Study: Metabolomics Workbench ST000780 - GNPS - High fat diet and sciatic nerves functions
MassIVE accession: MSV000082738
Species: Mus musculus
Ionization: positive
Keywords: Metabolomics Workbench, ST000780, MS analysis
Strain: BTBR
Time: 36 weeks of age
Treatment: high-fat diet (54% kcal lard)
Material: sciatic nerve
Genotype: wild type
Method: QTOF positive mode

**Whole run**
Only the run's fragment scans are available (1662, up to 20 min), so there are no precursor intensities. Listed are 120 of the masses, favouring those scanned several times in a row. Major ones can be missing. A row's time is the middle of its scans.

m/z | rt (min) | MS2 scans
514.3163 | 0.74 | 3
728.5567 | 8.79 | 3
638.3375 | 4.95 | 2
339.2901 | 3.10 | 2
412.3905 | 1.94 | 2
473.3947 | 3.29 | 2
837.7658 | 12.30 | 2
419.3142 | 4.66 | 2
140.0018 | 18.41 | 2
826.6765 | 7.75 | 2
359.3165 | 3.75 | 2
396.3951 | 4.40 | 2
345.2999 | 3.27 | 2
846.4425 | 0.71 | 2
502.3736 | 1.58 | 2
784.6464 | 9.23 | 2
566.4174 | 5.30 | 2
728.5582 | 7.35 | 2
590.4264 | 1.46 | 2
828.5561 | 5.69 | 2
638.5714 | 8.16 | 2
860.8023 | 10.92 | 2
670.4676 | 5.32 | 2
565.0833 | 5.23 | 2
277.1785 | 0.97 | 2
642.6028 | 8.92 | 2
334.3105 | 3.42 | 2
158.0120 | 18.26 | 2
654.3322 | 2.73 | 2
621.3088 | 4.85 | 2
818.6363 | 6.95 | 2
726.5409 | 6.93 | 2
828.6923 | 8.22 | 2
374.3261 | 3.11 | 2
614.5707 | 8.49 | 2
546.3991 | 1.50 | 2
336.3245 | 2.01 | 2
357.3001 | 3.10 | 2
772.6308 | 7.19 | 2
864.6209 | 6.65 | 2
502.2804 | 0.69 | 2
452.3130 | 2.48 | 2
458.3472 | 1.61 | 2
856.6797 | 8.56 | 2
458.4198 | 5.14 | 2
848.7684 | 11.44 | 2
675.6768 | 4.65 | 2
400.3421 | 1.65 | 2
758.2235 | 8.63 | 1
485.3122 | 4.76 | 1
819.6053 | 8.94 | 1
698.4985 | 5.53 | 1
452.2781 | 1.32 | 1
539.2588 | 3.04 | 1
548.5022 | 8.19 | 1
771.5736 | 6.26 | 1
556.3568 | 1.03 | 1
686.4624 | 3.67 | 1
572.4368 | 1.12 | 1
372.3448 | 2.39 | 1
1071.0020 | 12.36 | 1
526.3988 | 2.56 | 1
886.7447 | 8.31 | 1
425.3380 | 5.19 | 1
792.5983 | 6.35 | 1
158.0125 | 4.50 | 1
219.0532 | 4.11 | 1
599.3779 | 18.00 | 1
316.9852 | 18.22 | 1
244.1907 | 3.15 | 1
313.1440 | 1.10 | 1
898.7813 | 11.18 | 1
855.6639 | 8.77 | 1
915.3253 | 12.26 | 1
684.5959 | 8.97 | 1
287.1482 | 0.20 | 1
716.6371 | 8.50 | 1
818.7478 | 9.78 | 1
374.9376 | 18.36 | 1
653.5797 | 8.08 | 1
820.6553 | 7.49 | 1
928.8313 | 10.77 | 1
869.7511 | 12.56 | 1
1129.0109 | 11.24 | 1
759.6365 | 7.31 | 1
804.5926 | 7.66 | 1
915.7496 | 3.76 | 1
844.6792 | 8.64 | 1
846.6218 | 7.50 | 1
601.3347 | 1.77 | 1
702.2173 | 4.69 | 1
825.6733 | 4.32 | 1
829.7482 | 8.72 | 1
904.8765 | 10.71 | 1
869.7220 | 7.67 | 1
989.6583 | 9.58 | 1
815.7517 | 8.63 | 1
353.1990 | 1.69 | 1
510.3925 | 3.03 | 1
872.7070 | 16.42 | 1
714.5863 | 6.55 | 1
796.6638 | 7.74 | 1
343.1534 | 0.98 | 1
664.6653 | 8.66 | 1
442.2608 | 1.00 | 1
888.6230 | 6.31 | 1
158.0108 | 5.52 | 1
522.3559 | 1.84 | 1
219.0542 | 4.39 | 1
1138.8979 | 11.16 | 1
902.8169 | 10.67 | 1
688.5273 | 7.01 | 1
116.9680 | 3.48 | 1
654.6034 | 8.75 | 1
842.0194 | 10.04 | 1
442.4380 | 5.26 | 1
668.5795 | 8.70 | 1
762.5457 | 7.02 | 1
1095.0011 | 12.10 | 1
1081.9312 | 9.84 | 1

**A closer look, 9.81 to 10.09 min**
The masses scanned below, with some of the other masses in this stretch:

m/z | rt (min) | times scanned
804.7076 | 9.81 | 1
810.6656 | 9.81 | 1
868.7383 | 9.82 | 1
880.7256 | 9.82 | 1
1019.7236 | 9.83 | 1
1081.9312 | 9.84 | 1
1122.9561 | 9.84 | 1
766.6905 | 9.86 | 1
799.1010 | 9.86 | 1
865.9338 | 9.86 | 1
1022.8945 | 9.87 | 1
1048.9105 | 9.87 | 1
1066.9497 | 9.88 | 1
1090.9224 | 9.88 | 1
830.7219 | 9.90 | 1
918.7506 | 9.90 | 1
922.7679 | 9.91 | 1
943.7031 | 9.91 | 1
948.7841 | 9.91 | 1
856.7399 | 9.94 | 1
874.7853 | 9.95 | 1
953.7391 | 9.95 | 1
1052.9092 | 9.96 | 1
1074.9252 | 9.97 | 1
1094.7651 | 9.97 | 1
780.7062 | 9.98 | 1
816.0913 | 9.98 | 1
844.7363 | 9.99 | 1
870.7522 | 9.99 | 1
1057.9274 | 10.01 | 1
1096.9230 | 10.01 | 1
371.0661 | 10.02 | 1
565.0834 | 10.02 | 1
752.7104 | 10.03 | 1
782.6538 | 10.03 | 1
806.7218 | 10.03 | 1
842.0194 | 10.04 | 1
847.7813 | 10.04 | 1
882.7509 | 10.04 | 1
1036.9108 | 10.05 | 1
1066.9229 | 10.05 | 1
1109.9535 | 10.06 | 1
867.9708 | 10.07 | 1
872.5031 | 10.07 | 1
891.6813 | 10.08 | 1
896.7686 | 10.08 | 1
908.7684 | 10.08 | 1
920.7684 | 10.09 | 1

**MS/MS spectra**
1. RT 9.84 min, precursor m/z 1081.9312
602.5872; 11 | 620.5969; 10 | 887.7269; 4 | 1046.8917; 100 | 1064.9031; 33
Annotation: Likely formula C64H121NO10 ([M+NH4]+, ion C64H125N2O10+).
Fragment ions:
  m/z 1064.9031 C64H122NO10+ (NH3 lost)
  m/z 1046.8917 C64H120NO9+ (H2O + NH3 lost)
  m/z 620.5969 C40H78NO3+
  m/z 602.5872 C40H76NO2+
Possible structures for C64H121NO10 [M+NH4]+ (probability):
  CCCCCCCCCCCCCC=CC(O)C(COC1OC(CO)C(O)C(O)C1O)NC(=O)CCCCCCCCCC=CCCCCCCCCCCCCCCOC(=O)CCCCCCCCCCCCC: 0.09
  CCCCCCC=CCCCCCCCCCC(=O)OC1C(OCC(NC(=O)C(O)CCCCCCCCCCCCCCCCCCCC)C(O)C=CCCCCCCCCCCCCC)OC(CO)C(O)C1O: 0.05
  CCCCCCCCC=CCCCCCCCC(=O)OCCCCCCCCCCCCCCCCCCCCCCCCCC(=O)NC(COC1OC(CO)C(O)C(O)C1O)C(O)C=CCCCCCCCCC: 0.04
  CCCCCCCCC=CCCCCCCCC(=O)OCCCCCCCCCCCCCCCCCCCCCC(=O)NC(COC1OC(CO)C(O)C(O)C1O)C(O)C=CCCCCCCCCCCCCC (in silico): 0.04
  CCCCCCCCC=CCCCCCCCC(=O)OCCCCCCCCCCCCCCCCCCCCCCCC(=O)NC(COC1OC(CO)C(O)C(O)C1O)C(O)C=CCCCCCCCCCCC (in silico): 0.03
  not listed: 0.75

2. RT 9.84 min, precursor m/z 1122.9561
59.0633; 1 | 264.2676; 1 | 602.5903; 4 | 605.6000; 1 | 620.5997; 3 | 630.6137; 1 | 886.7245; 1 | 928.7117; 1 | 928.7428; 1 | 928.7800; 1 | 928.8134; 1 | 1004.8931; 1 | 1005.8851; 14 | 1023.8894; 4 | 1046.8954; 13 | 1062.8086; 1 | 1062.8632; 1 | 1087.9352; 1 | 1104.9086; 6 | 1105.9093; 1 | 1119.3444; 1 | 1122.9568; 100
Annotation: Composition C66H128N3O10+; not identified further. Another ion of the same compound would help confirm this.
Fragment ions:
  m/z 1122.9568 precursor
  m/z 1046.8954 C64H120NO9+ (C2H8N2O lost)
  m/z 1023.8894 C61H119N2O9+ (C5H9NO lost)
  m/z 1005.8851 C61H117N2O8+
  m/z 928.7800 C54H106NO10+
  m/z 630.6137 C37H80N3O4+
  m/z 620.5997 C40H78NO3+
  m/z 264.2676 C18H34N+

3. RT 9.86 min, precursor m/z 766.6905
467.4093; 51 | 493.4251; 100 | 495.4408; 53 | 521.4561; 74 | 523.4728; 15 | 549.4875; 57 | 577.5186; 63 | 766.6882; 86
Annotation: Lipid: TG 44:1 (C47H88O6, [M+NH4]+).
Fragment ions:
  m/z 766.6882 precursor
  m/z 577.5186 C37H69O4+
  m/z 549.4875 C35H65O4+
  m/z 523.4728 C33H63O4+
  m/z 521.4561 C33H61O4+
  m/z 495.4408 C31H59O4+
  m/z 493.4251 C31H57O4+
  m/z 467.4093 C29H55O4+

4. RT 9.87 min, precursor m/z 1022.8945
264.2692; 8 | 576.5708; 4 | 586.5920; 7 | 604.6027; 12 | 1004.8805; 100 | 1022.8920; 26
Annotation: Likely formula C62H119NO9 ([M+H]+, ion C62H120NO9+). Class: Sphingolipids.
Fragment ions:
  m/z 1022.8920 precursor
  m/z 1004.8805 C62H118NO8+ (H2O lost)
  m/z 604.6027 C40H78NO2+
  m/z 586.5920 C40H76NO+
  m/z 576.5708 C38H74NO2+
  m/z 264.2692 C18H34N+
Possible structures for C62H119NO9 [M+H]+ (probability):
  CCCCCCCCCCCCCC=CC(O)C(COC1OC(CO)C(O)C(O)C1OC(=O)CCCCCCCCCCCCCCC)NC(=O)CCCCCCCCCCCCCCCCCCCCC (in silico): 0.20
  CCCCCCCCCCCCCC=CC(O)C(COC1OC(COC(=O)CCCCCCCCCCCCCCC)C(O)C(O)C1O)NC(=O)CCCCCCCCCCCCCCCCCCCCC (in silico): 0.04
  not listed: 0.76

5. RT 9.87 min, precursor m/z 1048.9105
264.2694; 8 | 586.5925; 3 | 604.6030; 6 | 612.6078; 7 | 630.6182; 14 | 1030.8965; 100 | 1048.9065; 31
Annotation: Tentative composition C64H122NO9+. Class: Sphingolipids.
Fragment ions:
  m/z 1048.9065 precursor
  m/z 1030.8965 C64H120NO8+ (H2O lost)
  m/z 630.6182 C42H80NO2+
  m/z 612.6078 C42H78NO+
  m/z 604.6030 C40H78NO2+
  m/z 264.2694 C18H34N+

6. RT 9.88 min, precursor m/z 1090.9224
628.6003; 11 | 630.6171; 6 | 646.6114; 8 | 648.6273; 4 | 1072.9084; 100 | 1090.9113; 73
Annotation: Tentatively CCCCCCC=CCCCCCCCCCC(=O)OC1C(OCC(NC(=O)C(O)CCCCCCCCCCCCCCC=CCCCCCCCC)C(O)C=CCCCCCCCCCCC)OC(CO)C(O)C1O or a related isomer (C66H123NO10, [M+H]+). Class: Sphingolipids.
Fragment ions:
  m/z 1090.9113 precursor
  m/z 1072.9084 C66H122NO9+ (H2O lost)
  m/z 648.6273 C42H82NO3+
  m/z 646.6114 C42H80NO3+
  m/z 630.6171 C42H80NO2+

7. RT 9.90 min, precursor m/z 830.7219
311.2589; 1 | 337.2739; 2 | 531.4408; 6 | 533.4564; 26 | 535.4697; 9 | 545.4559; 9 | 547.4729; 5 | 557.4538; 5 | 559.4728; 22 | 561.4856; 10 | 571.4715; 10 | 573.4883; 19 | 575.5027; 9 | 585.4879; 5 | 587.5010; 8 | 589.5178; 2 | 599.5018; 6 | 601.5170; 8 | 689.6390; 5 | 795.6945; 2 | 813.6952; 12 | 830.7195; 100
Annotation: [M+NH4]+ of TG 49:4, C52H92O6 (rule-based lipid annotation).
Fragment ions:
  m/z 830.7195 precursor
  m/z 813.6952 C52H93O6+ (NH3 lost)
  m/z 601.5170 C39H69O4+
  m/z 599.5018 C39H67O4+
  m/z 589.5178 C38H69O4+
  m/z 587.5010 C38H67O4+
  m/z 585.4879 C38H65O4+
  m/z 575.5027 C37H67O4+
  m/z 573.4883 C37H65O4+
  m/z 571.4715 C37H63O4+
  m/z 561.4856 C36H65O4+
  m/z 559.4728 C36H63O4+
  m/z 557.4538 C36H61O4+
  m/z 547.4729 C35H63O4+
  m/z 545.4559 C35H61O4+
  m/z 535.4697 C34H63O4+
  m/z 533.4564 C34H61O4+
  m/z 531.4408 C34H59O4+
  m/z 337.2739 C21H37O3+
  m/z 311.2589 C19H35O3+

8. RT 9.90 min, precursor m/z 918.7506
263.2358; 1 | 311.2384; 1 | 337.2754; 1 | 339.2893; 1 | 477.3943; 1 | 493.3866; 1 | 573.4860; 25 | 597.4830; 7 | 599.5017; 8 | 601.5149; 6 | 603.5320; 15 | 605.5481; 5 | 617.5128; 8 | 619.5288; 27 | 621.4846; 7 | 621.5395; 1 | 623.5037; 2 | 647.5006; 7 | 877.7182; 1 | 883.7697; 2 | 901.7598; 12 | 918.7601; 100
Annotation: triacylglycerol; TG 56:9; C59H96O6; [M+NH4]+. Sum composition; the individual chains are not resolved.
Fragment ions:
  m/z 918.7601 precursor
  m/z 647.5006 C43H67O4+
  m/z 623.5037 C41H67O4+
  m/z 621.4846 C41H65O4+
  m/z 619.5288 C39H71O5+
  m/z 617.5128 C39H69O5+
  m/z 605.5481 C39H73O4+
  m/z 603.5320 C39H71O4+
  m/z 599.5017 C39H67O4+
  m/z 573.4860 C37H65O4+
  m/z 477.3943 C30H53O4+
  m/z 337.2754 C21H37O3+
  m/z 311.2384 C22H31O+

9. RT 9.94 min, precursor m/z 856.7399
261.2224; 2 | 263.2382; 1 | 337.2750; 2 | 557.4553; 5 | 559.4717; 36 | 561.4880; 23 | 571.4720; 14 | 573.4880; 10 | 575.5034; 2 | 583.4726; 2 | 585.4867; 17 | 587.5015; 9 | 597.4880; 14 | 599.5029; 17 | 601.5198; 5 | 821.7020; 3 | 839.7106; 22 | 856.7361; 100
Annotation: triacylglycerol; TG 51:5; C54H94O6; [M+NH4]+.
Fragment ions:
  m/z 856.7361 precursor
  m/z 839.7106 C54H95O6+ (NH3 lost)
  m/z 821.7020 C54H93O5+ (H2O + NH3 lost)
  m/z 601.5198 C39H69O4+
  m/z 599.5029 C39H67O4+
  m/z 597.4880 C39H65O4+
  m/z 587.5015 C38H67O4+
  m/z 585.4867 C38H65O4+
  m/z 583.4726 C38H63O4+
  m/z 575.5034 C37H67O4+
  m/z 573.4880 C37H65O4+
  m/z 571.4720 C37H63O4+
  m/z 561.4880 C36H65O4+
  m/z 559.4717 C36H63O4+
  m/z 557.4553 C36H61O4+
  m/z 337.2750 C21H37O3+
  m/z 261.2224 C18H29O+

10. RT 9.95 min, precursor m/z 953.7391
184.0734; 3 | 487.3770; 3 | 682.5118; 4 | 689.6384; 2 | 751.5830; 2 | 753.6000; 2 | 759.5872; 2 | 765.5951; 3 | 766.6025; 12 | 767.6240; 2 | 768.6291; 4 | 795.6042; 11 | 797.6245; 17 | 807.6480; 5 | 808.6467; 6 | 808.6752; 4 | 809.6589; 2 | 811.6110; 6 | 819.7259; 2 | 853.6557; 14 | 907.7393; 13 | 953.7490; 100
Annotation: Mass differences fit CH2O2 to 907.7393.

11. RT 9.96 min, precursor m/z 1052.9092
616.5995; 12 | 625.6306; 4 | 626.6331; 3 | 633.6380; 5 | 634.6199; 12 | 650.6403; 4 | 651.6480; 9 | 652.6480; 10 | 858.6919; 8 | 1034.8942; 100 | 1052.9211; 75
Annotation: Likely formula C63H121NO10 ([M+H]+, ion C63H122NO10+). Class: Sphingolipids.
Fragment ions:
  m/z 1034.8942 C63H120NO9+ (H2O lost)
  m/z 652.6480 C46H84O+•
  m/z 616.5995 C41H78NO2+
Possible structures for C63H121NO10 [M+H]+ (probability):
  CCCCCCCCCCCCC=CC(O)C(COC1OC(CO)C(O)C(O)C1OC(=O)CCCCCCCCCCCCCCC)NC(=O)C(O)CCCCCCCCCCCCCCCCCCCCCC: 0.18
  CCCCCCCCCCCCCC=CC(O)C(COC1OC(CO)C(O)C(O)C1OC(=O)CCCCCCCCCCCCCCC)NC(=O)C(O)CCCCCCCCCCCCCCCCCCCCC (in silico): 0.08
  not listed: 0.74

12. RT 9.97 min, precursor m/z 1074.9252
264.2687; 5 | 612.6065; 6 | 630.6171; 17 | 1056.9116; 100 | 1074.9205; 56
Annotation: Likely formula C66H123NO9 ([M+H]+, ion C66H124NO9+). Class: Sphingolipids.
Fragment ions:
  m/z 1074.9205 precursor
  m/z 1056.9116 C66H122NO8+ (H2O lost)
  m/z 630.6171 C42H80NO2+
  m/z 612.6065 C42H78NO+
  m/z 264.2687 C18H34N+
Possible structures for C66H123NO9 [M+H]+ (probability):
  CCCCCCC=CCCCCCCCCCC(=O)OC1C(OCC(NC(=O)CCCCCCCCCCCCCC=CCCCCCCCC)C(O)C=CCCCCCCCCCCCCC)OC(CO)C(O)C1O (in silico): 0.17
  not listed: 0.83

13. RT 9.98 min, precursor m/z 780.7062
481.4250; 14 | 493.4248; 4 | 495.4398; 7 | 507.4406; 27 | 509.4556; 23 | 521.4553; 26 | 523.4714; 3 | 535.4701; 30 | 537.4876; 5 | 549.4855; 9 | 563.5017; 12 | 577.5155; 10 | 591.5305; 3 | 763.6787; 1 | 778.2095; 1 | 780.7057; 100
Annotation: triacylglycerol; TG 45:1; C48H90O6; [M+NH4]+.
Fragment ions:
  m/z 780.7057 precursor
  m/z 763.6787 C48H91O6+ (NH3 lost)
  m/z 577.5155 C37H69O4+
  m/z 563.5017 C36H67O4+
  m/z 549.4855 C35H65O4+
  m/z 537.4876 C34H65O4+
  m/z 535.4701 C34H63O4+
  m/z 523.4714 C33H63O4+
  m/z 521.4553 C33H61O4+
  m/z 509.4556 C32H61O4+
  m/z 507.4406 C32H59O4+
  m/z 495.4398 C31H59O4+
  m/z 493.4248 C31H57O4+
  m/z 481.4250 C30H57O4+

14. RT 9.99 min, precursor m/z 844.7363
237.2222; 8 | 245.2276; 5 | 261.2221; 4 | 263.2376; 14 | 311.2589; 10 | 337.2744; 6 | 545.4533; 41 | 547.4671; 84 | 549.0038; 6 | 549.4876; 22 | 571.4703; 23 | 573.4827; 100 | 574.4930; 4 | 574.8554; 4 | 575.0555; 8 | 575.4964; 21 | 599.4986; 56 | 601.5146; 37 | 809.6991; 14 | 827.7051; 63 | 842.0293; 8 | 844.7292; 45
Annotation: Composition C53H98NO6+; not identified further.

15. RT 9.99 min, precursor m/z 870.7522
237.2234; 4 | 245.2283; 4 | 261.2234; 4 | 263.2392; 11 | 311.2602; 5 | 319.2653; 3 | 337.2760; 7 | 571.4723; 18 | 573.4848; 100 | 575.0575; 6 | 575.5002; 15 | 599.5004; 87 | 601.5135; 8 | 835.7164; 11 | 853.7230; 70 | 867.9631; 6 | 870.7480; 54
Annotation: triacylglycerol; TG 52:5; C55H96O6; [M+NH4]+. Only the total of carbons and double bonds is known.
Fragment ions:
  m/z 870.7480 precursor
  m/z 853.7230 C55H97O6+ (NH3 lost)
  m/z 835.7164 C55H95O5+ (H2O + NH3 lost)
  m/z 599.5004 C39H67O4+
  m/z 575.5002 C37H67O4+
  m/z 573.4848 C37H65O4+
  m/z 571.4723 C37H63O4+
  m/z 311.2602 C19H35O3+
  m/z 245.2283 C18H29+

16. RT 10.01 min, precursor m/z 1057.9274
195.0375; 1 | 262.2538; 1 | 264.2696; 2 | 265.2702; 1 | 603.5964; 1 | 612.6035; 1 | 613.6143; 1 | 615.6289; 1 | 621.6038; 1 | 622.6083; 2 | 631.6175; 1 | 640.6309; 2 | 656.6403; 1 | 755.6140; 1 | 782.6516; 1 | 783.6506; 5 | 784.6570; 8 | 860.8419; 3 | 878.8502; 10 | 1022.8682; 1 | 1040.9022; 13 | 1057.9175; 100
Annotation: Tentative composition C62H123N2O10+. The selected precursor is its M+2 isotope peak.

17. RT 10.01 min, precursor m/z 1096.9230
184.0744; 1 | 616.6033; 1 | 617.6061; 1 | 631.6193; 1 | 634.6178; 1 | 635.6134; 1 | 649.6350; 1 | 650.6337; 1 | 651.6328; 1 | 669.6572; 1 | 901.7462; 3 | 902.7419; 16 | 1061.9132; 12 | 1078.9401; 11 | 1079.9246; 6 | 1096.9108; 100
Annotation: Tentative composition C65H126NO11+. Another ion of the same compound would help confirm this.
Fragment ions:
  m/z 1079.9246 C65H125NO10+•
  m/z 1061.9132 C65H123NO9+•
  m/z 651.6328 C42H83O4+

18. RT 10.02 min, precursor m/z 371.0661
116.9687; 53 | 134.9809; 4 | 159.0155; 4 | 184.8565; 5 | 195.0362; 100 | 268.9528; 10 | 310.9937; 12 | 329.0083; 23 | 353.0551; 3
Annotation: Tentative formulas, best first: C16H14F3N2O3S+, score 0.64. The first would be C16H13F3N2O3S as [M+H]+.

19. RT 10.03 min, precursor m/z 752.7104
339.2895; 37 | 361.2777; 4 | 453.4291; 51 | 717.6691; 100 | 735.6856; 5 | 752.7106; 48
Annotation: diacylglycerol; DG 18:1_26:0; C47H90O5; [M+NH4]+.
Fragment ions:
  m/z 752.7106 precursor
  m/z 735.6856 C47H91O5+ (NH3 lost)
  m/z 453.4291 C29H57O3+
  m/z 339.2895 C21H39O3+

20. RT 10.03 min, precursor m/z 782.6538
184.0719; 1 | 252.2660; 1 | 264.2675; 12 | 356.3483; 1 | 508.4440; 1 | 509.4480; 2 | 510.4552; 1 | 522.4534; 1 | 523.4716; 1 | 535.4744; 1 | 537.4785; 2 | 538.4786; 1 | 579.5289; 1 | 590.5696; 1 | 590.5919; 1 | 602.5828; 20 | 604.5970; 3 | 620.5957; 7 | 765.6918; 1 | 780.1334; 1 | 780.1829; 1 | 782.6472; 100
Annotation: Fragments are those of a hexosylceramide. Mass fits HexCer 18:1;O2/22:1, C46H87NO8, as [M+H]+.
Fragment ions:
  m/z 782.6472 precursor
  m/z 620.5957 C40H78NO3+
  m/z 604.5970 C44H76+•
  m/z 602.5828 C44H74+•
  m/z 523.4716 C33H63O4+
  m/z 510.4552 C31H60NO4+
  m/z 264.2675 C18H34N+

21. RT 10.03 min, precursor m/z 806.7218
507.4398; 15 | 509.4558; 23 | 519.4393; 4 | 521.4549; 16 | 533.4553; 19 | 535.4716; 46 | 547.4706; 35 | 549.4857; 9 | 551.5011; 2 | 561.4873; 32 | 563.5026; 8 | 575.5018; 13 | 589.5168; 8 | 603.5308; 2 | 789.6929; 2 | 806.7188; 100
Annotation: Lipid: TG 47:2 (C50H92O6, [M+NH4]+).
Fragment ions:
  m/z 806.7188 precursor
  m/z 789.6929 C50H93O6+ (NH3 lost)
  m/z 589.5168 C38H69O4+
  m/z 575.5018 C37H67O4+
  m/z 563.5026 C36H67O4+
  m/z 561.4873 C36H65O4+
  m/z 549.4857 C35H65O4+
  m/z 547.4706 C35H63O4+
  m/z 535.4716 C34H63O4+
  m/z 533.4553 C34H61O4+
  m/z 521.4549 C33H61O4+
  m/z 519.4393 C33H59O4+
  m/z 509.4558 C32H61O4+
  m/z 507.4398 C32H59O4+

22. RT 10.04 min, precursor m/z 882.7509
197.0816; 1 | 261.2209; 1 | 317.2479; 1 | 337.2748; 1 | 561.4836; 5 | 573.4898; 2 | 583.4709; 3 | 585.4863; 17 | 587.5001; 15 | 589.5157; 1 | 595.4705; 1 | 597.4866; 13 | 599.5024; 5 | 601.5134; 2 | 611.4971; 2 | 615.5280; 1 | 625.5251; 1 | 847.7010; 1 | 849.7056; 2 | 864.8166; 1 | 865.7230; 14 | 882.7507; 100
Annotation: [M+NH4]+ of TG 53:6, C56H96O6 (rule-based lipid annotation).
Fragment ions:
  m/z 882.7507 precursor
  m/z 865.7230 C56H97O6+ (NH3 lost)
  m/z 599.5024 C39H67O4+
  m/z 597.4866 C39H65O4+
  m/z 595.4705 C39H63O4+
  m/z 589.5157 C38H69O4+
  m/z 587.5001 C38H67O4+
  m/z 585.4863 C38H65O4+
  m/z 583.4709 C38H63O4+
  m/z 573.4898 C37H65O4+
  m/z 337.2748 C21H37O3+
  m/z 317.2479 C21H33O2+
  m/z 261.2209 C18H29O+
  m/z 197.0816 C10H13O4+

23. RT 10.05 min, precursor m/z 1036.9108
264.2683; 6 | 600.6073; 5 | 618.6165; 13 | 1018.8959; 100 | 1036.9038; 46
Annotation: Probably HexCer 57:2;O3, C63H121NO9, as [M+H]+.
Fragment ions:
  m/z 1036.9038 precursor
  m/z 1018.8959 C63H120NO8+ (H2O lost)
  m/z 618.6165 C41H80NO2+
  m/z 600.6073 C41H78NO+
  m/z 264.2683 C18H34N+

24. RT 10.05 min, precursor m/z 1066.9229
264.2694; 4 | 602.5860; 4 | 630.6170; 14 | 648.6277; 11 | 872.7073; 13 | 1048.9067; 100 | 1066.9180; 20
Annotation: Tentatively CCCCCCCCCCCC=CC(O)C(COC1OC(CO)C(O)C(O)C1OC(=O)CCCCCCCCCCCCCCC)NC(=O)C(O)CCCCCCCCCCCCCCCCCCCCCCCC or a related isomer (C64H123NO10, [M+H]+). Class: Sphingolipids.
Fragment ions:
  m/z 1066.9180 precursor
  m/z 1048.9067 C64H122NO9+ (H2O lost)
  m/z 648.6277 C42H82NO3+
  m/z 630.6170 C42H80NO2+
  m/z 264.2694 C18H34N+

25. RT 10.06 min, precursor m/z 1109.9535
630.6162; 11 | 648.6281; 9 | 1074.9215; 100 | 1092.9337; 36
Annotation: Likely formula C66H125NO10 ([M+NH4]+, ion C66H129N2O10+).
Fragment ions:
  m/z 1092.9337 C66H126NO10+ (NH3 lost)
  m/z 1074.9215 C66H124NO9+ (H2O + NH3 lost)
  m/z 648.6281 C42H82NO3+
  m/z 630.6162 C42H80NO2+
Possible structures for C66H125NO10 [M+NH4]+ (probability):
  CCCCCCCCC=CCCCCCCCC(=O)OCCCCCCCCCCCCCCCCCCCCCCCCCCCC(=O)NC(COC1OC(CO)C(O)C(O)C1O)C(O)C=CCCCCCCCCC: 0.14
  CCCCCCC=CCCCCCCCCCC(=O)OC1C(OCC(NC(=O)C(O)CCCCCCCCCCCCCCCCCCCCCC)C(O)C=CCCCCCCCCCCCCC)OC(CO)C(O)C1O: 0.14
  CCCCCCCCC=CCCCCCCCC(=O)OCCCCCCCCCCCCCCCCCCCCCCCC(=O)NC(COC1OC(CO)C(O)C(O)C1O)C(O)C=CCCCCCCCCCCCCC (in silico): 0.07
  CCCCCCCCCCCCCC=CC(O)C(COC1OC(CO)C(O)C(O)C1O)NC(=O)CCCCCCCCCCCC=CCCCCCCCCCCCCCCOC(=O)CCCCCCCCCCCCC: 0.04
  not listed: 0.61

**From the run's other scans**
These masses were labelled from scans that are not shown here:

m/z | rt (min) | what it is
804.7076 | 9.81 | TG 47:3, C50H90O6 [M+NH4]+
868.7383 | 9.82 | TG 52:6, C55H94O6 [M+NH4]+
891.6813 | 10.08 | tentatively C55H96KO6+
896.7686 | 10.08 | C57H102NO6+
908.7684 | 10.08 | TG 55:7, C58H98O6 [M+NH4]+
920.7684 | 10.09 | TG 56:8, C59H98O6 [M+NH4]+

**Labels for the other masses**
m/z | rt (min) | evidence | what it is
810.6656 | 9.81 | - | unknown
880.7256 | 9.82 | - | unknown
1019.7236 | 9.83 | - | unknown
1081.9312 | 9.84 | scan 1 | probably C64H121NO10 [M+NH4]+
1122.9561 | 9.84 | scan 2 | probably C66H128N3O10+
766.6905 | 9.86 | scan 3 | TG 44:1, C47H88O6 [M+NH4]+
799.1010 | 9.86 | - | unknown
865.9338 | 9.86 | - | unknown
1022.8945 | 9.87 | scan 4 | probably C62H119NO9 [M+H]+
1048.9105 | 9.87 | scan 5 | tentatively C64H122NO9+
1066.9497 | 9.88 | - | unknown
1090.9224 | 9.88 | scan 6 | tentatively CCCCCCC=CCCCCCCCCCC(=O)OC1C(OCC(NC(=O)C(O)CCCCCCCCCCCCCCC=CCCCCCCCC)C(O)C=CCCCCCCCCCCC)OC(CO)C(O)C1O or an isomer, C66H123NO10 [M+H]+
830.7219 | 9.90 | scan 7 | TG 49:4, C52H92O6 [M+NH4]+
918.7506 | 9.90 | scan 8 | TG 56:9, C59H96O6 [M+NH4]+
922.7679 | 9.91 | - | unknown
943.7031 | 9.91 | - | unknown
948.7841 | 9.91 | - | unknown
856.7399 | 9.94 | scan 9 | TG 51:5, C54H94O6 [M+NH4]+
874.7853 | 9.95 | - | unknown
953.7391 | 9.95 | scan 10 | unknown
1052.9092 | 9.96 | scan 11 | probably C63H121NO10 [M+H]+
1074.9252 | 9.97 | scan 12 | probably C66H123NO9 [M+H]+
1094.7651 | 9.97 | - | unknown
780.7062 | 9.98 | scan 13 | TG 45:1, C48H90O6 [M+NH4]+
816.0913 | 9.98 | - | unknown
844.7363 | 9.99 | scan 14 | probably C53H98NO6+
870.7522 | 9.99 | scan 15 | TG 52:5, C55H96O6 [M+NH4]+
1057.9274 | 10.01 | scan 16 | perhaps an isotope peak of C62H123N2O10+
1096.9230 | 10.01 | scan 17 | tentatively C65H126NO11+
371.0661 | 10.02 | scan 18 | unknown
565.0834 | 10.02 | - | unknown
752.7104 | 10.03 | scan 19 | DG 18:1_26:0, C47H90O5 [M+NH4]+
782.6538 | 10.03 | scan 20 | HexCer 18:1;O2/22:1, C46H87NO8 [M+H]+
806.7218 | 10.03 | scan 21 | TG 47:2, C50H92O6 [M+NH4]+
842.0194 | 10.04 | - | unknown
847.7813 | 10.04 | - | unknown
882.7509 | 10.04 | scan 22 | TG 53:6, C56H96O6 [M+NH4]+
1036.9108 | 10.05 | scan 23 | likely HexCer 57:2;O3, C63H121NO9 [M+H]+
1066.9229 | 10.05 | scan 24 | tentatively CCCCCCCCCCCC=CC(O)C(COC1OC(CO)C(O)C(O)C1OC(=O)CCCCCCCCCCCCCCC)NC(=O)C(O)CCCCCCCCCCCCCCCCCCCCCCCC or an isomer, C64H123NO10 [M+H]+
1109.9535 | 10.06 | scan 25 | probably C66H125NO10 [M+NH4]+
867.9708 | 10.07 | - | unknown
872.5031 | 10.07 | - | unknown